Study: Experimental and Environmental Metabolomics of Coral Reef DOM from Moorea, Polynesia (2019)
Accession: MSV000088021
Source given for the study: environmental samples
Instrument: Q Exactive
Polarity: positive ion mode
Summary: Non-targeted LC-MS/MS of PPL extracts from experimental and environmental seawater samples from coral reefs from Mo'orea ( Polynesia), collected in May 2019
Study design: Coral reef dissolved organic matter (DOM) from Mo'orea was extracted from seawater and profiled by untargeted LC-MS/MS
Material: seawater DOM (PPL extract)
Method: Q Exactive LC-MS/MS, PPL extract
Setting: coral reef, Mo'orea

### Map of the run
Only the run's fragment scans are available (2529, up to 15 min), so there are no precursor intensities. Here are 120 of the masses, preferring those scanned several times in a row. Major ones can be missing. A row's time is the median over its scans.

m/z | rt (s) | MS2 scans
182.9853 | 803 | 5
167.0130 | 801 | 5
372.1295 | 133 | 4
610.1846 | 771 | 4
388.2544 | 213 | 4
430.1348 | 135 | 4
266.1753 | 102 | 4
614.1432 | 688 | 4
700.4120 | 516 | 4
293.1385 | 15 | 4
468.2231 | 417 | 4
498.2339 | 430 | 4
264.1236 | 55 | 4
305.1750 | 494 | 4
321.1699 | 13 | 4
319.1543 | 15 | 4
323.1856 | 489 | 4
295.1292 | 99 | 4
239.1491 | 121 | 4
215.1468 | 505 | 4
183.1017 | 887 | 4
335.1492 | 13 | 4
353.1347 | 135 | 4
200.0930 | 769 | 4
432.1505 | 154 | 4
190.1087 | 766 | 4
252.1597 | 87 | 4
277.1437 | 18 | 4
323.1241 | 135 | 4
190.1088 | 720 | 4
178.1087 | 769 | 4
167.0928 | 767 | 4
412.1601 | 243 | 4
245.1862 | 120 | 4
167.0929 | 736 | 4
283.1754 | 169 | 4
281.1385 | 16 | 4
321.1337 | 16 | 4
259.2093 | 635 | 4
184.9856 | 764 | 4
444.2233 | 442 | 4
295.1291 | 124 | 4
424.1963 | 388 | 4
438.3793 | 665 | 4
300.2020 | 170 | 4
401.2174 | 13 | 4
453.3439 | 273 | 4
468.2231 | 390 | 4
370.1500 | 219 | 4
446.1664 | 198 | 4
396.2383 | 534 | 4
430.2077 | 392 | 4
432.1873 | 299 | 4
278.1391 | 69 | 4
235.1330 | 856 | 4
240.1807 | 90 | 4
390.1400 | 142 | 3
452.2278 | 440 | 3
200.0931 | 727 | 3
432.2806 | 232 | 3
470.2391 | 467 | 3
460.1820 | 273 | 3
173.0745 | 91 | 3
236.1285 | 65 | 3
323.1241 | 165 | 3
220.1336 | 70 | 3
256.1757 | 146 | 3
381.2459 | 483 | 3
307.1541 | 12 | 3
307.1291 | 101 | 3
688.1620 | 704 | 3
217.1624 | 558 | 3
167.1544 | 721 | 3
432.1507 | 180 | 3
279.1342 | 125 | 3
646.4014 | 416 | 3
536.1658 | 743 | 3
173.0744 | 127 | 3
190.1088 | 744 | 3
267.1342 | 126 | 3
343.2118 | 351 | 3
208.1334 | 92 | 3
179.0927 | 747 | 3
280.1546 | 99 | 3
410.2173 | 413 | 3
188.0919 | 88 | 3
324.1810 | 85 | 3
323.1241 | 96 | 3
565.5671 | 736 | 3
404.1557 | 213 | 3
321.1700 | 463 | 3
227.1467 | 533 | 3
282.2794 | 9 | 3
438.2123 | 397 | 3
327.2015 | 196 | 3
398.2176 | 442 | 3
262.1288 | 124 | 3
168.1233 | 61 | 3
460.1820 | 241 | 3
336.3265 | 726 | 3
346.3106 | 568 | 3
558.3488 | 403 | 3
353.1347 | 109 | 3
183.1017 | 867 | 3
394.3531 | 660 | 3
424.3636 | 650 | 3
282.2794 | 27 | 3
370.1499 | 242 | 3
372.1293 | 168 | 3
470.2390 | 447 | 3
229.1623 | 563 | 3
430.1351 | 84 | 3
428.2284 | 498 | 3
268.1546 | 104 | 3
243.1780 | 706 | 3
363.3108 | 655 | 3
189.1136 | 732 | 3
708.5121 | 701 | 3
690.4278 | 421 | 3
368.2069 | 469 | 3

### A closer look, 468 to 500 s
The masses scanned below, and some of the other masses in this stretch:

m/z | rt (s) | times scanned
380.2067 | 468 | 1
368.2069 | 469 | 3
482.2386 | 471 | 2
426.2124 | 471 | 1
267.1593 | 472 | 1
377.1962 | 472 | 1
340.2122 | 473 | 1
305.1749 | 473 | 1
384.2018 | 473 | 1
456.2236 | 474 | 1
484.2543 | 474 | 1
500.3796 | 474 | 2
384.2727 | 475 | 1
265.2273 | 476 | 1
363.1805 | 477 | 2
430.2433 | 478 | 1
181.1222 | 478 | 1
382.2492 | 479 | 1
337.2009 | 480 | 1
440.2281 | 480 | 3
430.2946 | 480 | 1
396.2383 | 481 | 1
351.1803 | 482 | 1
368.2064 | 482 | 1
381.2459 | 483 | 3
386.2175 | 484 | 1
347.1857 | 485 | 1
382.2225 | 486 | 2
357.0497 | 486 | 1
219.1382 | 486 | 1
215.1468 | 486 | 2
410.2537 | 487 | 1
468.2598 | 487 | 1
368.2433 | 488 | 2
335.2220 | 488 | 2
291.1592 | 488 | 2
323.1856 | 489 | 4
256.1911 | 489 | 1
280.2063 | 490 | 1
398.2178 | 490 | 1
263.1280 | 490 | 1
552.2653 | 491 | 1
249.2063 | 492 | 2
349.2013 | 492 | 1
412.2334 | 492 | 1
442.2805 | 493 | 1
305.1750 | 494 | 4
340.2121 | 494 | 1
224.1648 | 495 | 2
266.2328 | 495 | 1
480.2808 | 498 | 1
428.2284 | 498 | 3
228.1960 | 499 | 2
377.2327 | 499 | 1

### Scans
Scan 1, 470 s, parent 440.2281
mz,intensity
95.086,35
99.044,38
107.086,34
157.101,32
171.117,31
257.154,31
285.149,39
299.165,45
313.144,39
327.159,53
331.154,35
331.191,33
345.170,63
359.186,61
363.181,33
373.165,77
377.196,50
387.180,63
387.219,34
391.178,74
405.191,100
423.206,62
C22H34NO8+; most likely C22H30O8 as [M+NH4]+. No structure assigned. Estimated probability 0.96.

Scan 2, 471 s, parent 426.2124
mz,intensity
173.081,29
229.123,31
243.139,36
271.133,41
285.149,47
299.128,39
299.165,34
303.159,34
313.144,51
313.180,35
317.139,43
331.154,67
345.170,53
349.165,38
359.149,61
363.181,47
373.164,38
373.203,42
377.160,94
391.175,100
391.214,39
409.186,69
C21H32NO8+; most likely C21H28O8 as [M+NH4]+. No structure assigned. Estimated probability 0.97.

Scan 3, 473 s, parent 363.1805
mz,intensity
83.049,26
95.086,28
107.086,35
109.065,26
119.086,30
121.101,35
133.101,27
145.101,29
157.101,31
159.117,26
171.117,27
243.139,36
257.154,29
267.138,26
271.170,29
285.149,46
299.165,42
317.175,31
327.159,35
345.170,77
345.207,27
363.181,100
Ion formula C20H27O6+; adduct and structure open. Estimated probability 1.00.

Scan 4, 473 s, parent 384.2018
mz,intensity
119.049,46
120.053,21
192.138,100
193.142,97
Ion formula C19H30NO7+; adduct and structure open. A better scan would help confirm this. Estimated probability 0.98.

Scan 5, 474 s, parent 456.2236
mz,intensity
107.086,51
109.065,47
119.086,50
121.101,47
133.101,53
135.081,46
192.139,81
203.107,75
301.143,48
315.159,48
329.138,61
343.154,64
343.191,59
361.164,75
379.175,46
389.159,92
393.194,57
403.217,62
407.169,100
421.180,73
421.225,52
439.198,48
Losses from the precursor: NH3 to 439.198. Best ion formula, uncertain: C22H34NO9+. Estimated probability 0.81.

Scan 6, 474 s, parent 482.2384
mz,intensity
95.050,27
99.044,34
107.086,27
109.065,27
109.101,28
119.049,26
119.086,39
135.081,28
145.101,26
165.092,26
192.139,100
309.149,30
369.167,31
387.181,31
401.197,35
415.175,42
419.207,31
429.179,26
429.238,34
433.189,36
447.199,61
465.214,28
Best ion formula, uncertain: C24H36NO9+. Estimated probability 0.84.

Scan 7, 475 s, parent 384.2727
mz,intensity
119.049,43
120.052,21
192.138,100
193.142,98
Best ion formula, uncertain: C24H35N2O2+. The selected precursor is its M+1 isotope peak. Estimated probability 0.81.

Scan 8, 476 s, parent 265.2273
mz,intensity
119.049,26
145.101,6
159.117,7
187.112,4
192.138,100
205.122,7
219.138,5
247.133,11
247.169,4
Best ion formula, uncertain: C16H29N2O+. This spectrum alone may not be enough to confirm it. Estimated probability 0.51.

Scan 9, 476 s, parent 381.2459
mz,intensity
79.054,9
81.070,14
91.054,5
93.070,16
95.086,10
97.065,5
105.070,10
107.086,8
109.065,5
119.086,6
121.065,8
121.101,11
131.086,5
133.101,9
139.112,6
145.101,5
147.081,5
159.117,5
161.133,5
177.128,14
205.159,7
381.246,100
Small ions: 121.101 C9H13+, 105.070 C8H9+, 95.086 C7H11+, 93.070 C7H9+, 81.070 C6H9+. Candidate ion formulas, none certain: C22H37O3S+ 0.57. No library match.

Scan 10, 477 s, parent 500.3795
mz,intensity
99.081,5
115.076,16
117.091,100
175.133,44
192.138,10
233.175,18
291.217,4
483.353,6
Likely PPG (8), CC(O)COC(C)COC(C)COC(C)COC(C)COC(C)COC(C)COC(C)CO (C24H50O9, [M+NH4]+). Estimated probability 0.75. Class: Organooxygen compounds.
Candidates for C24H50O9 [M+NH4]+, with the chance of each:
- 0.75 PPG (8), CC(O)COC(C)COC(C)COC(C)COC(C)COC(C)COC(C)COC(C)CO
- 0.05 OCCCOCCCOCCCOCCCOCCCOCCCOCCCOCCCO
- 0.04 CC(O)COC(C)COC(C)COC(C)COCC(C)OCC(C)OCC(C)OCC(C)O
- 0.16 something else

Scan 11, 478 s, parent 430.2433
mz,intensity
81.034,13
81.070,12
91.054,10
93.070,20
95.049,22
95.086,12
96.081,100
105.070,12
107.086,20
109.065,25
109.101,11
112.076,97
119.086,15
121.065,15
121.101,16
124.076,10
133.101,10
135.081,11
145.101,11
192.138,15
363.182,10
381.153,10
Best ion formula, uncertain: C21H36NO8+. A better scan would help confirm this. Estimated probability 0.76.

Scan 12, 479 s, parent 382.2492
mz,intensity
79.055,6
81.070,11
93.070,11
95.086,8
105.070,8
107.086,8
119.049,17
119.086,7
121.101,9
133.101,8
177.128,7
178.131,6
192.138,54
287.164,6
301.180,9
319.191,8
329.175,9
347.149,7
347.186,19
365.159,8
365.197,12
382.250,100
Small ions: 121.101 C9H13+, 105.070 C8H9+, 95.086 C7H11+, 93.070 C7H9+, 81.070 C6H9+. No formula scored well. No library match.

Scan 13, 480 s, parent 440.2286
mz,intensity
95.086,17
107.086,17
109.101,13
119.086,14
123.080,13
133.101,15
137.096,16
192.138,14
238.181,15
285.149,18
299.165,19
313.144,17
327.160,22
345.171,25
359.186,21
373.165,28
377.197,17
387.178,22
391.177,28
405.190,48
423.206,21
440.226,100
Ion formula C22H34NO8+; adduct and structure open. Estimated probability 1.00.

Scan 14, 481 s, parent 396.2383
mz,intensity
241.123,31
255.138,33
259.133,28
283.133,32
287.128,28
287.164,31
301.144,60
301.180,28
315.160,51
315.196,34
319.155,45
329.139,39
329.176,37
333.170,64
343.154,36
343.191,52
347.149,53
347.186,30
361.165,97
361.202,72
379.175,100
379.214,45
Losses from the precursor: H2O + NH3 to 361.202. C21H34NO6+; most likely C21H30O6 as [M+NH4]+. No structure assigned. Estimated probability 0.98.

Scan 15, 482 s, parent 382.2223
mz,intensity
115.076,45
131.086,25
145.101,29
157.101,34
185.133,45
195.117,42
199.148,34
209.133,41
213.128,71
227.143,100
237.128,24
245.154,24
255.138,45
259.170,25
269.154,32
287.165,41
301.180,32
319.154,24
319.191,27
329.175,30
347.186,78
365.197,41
Losses from the precursor: NH3 to 365.197, H2O + NH3 to 347.186. C20H32NO6+; most likely C20H28O6 as [M+NH4]+. No structure assigned. Estimated probability 0.96.

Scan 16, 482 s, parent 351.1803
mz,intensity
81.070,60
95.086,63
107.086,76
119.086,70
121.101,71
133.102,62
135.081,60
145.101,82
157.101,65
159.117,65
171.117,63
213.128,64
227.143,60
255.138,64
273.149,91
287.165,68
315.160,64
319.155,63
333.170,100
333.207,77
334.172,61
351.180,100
Ion formula C19H27O6+; adduct and structure open. Estimated probability 1.00.

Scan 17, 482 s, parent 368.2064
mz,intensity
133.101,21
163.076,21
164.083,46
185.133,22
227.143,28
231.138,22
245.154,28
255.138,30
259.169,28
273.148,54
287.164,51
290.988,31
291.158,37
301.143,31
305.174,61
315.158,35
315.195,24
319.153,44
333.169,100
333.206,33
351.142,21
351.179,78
Losses from the precursor: NH3 to 351.179, H2O + NH3 to 333.169. C19H30NO6+; most likely C19H26O6 as [M+NH4]+. No structure assigned.

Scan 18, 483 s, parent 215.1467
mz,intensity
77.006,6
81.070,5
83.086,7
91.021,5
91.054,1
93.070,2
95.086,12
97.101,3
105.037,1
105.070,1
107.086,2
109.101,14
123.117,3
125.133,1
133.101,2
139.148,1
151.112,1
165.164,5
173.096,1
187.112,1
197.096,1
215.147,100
C12H23OS+; most likely C12H22OS as [M+H]+. No structure assigned. Estimated probability 0.91.

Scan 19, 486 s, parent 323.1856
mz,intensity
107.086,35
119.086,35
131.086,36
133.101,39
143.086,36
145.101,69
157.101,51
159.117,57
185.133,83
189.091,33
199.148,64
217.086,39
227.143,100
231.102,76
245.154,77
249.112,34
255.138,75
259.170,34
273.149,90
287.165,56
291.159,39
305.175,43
Ion formula C18H27O5+; adduct and structure open. Estimated probability 1.00.

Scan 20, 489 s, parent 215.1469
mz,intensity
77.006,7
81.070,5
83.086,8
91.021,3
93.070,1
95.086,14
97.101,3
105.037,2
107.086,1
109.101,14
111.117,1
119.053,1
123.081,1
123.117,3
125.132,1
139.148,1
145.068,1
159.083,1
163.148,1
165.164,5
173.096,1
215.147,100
C12H23OS+; most likely C12H22OS as [M+H]+. No structure assigned. Estimated probability 0.92.

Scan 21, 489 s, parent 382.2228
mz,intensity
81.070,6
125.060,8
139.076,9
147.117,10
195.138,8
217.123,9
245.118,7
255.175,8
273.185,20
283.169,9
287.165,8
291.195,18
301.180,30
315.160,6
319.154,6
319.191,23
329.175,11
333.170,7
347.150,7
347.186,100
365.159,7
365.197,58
C20H32NO6+; most likely C20H28O6 as [M+NH4]+. No structure assigned. Estimated probability 0.99.

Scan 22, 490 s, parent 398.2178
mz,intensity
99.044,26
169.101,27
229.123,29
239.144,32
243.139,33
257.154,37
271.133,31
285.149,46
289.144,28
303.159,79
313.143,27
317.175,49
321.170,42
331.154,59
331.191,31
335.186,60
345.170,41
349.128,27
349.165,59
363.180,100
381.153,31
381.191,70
C20H32NO7+; most likely C20H28O7 as [M+NH4]+. No structure assigned. Estimated probability 0.97.

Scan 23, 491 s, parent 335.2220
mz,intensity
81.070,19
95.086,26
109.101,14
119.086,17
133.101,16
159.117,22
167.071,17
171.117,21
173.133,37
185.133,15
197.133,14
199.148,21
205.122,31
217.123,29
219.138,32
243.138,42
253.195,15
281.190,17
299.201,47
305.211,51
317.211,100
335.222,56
Ion formula C20H31O4+; adduct and structure open. Estimated probability 1.00.

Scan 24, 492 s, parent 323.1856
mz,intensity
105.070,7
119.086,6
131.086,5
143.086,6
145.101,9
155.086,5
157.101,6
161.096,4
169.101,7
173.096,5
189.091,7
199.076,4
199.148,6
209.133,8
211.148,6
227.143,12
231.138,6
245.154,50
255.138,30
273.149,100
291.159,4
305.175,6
C18H27O5+; most likely C18H26O5 as [M+H]+. No structure assigned. Estimated probability 0.90.

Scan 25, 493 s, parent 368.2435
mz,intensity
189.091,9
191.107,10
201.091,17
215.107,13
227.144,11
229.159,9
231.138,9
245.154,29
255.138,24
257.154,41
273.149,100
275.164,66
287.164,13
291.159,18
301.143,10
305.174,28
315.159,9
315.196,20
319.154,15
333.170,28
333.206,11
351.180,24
C20H34NO5+; most likely C20H30O5 as [M+NH4]+. No structure assigned. Estimated probability 0.95.

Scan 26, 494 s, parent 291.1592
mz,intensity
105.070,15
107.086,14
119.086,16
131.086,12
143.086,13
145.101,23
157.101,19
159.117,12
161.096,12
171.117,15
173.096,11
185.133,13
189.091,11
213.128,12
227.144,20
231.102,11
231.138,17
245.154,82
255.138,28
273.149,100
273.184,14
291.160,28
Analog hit: parthenolide | C=C1C(=O)OC2C1CCC(C)=CCCC1(C)OC21 | [M+H]+ | delta +42.0106 | +C2H2O. Ion C17H23O4+, neutral C17H22O4. Reads as an acetyl group added. The link is tentative.

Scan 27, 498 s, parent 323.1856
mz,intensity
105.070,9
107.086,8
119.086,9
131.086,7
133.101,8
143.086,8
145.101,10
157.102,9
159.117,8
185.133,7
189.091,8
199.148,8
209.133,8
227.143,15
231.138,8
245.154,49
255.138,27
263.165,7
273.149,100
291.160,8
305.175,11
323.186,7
C18H27O5+; most likely C18H26O5 as [M+H]+. No structure assigned. Estimated probability 0.90.

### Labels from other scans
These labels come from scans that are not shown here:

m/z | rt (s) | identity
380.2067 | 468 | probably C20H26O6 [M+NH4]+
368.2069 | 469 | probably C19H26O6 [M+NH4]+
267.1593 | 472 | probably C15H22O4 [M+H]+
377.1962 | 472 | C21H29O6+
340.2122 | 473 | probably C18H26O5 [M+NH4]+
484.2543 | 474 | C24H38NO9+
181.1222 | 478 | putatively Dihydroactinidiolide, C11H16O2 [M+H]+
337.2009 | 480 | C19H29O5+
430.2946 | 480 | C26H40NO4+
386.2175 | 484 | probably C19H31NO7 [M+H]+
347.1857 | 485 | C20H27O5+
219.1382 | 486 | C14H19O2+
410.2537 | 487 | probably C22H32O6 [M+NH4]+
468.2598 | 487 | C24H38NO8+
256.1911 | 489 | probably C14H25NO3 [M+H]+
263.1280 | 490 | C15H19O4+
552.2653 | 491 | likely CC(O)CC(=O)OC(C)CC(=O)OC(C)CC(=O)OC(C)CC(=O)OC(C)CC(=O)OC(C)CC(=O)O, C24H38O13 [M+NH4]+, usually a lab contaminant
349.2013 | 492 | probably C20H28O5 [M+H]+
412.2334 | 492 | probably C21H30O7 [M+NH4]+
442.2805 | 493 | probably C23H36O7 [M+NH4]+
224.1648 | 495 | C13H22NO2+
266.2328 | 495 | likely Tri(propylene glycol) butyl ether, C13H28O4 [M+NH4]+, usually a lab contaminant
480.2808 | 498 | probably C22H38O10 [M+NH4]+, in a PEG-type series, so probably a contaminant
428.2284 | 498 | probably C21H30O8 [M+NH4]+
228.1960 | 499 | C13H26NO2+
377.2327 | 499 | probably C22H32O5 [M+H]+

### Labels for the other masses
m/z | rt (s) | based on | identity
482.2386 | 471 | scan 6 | tentatively C24H36NO9+
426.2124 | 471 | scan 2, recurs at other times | probably C21H28O8 [M+NH4]+ (perhaps background, or a peak's tail)
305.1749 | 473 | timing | probably [M+H-H2O]+ of the molecule that gives 340.2122 (C18H26O5)
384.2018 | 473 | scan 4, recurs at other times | probably C19H30NO7+ (perhaps background, or a peak's tail)
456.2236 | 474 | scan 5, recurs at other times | tentatively C22H34NO9+ (perhaps background, or a peak's tail)
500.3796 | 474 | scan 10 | likely PPG (8), C24H50O9 [M+NH4]+, usually a lab contaminant
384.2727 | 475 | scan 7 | perhaps an isotope peak of C24H35N2O2+
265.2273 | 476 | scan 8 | tentatively C16H29N2O+
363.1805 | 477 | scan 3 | C20H27O6+
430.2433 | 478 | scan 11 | tentatively C21H36NO8+
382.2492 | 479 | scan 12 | no label
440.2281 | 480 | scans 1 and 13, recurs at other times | probably C22H30O8 [M+NH4]+ (perhaps background, or a peak's tail)
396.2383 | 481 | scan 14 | probably C21H30O6 [M+NH4]+
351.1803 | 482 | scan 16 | C19H27O6+
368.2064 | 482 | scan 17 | probably C19H26O6 [M+NH4]+
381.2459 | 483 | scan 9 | no label
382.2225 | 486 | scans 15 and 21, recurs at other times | probably C20H28O6 [M+NH4]+ (perhaps background, or a peak's tail)
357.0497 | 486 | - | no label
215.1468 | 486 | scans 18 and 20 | probably C12H22OS [M+H]+
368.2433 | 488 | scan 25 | probably C20H30O5 [M+NH4]+
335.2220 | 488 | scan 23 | C20H31O4+
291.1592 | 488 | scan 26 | probably C17H22O4 [M+H]+
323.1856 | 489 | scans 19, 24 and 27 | probably C18H26O5 [M+H]+
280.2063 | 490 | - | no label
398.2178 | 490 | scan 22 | probably C20H28O7 [M+NH4]+
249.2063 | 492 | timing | probably [M+H]+ of the molecule that gives 266.2328 (likely Tri(propylene glycol) butyl ether), usually a lab contaminant
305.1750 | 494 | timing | probably [M+H-H2O]+ of the molecule that gives 323.1856 (C18H26O5)
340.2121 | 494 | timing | probably [M+NH4]+ of the molecule that gives 323.1856 (C18H26O5)

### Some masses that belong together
- At 473 s, 2 masses probably come from one molecule, C18H26O5: 340.2122 [M+NH4]+ and 305.1749 [M+H-H2O]+.
- At 489 s, 3 masses probably come from one molecule, C18H26O5: 323.1856 [M+H]+, 340.2121 [M+NH4]+ and 305.1750 [M+H-H2O]+.
- At 495 s, 2 masses probably come from one molecule, likely Tri(propylene glycol) butyl ether (C13H28O4), usually a lab contaminant: 266.2328 [M+NH4]+ and 249.2063 [M+H]+.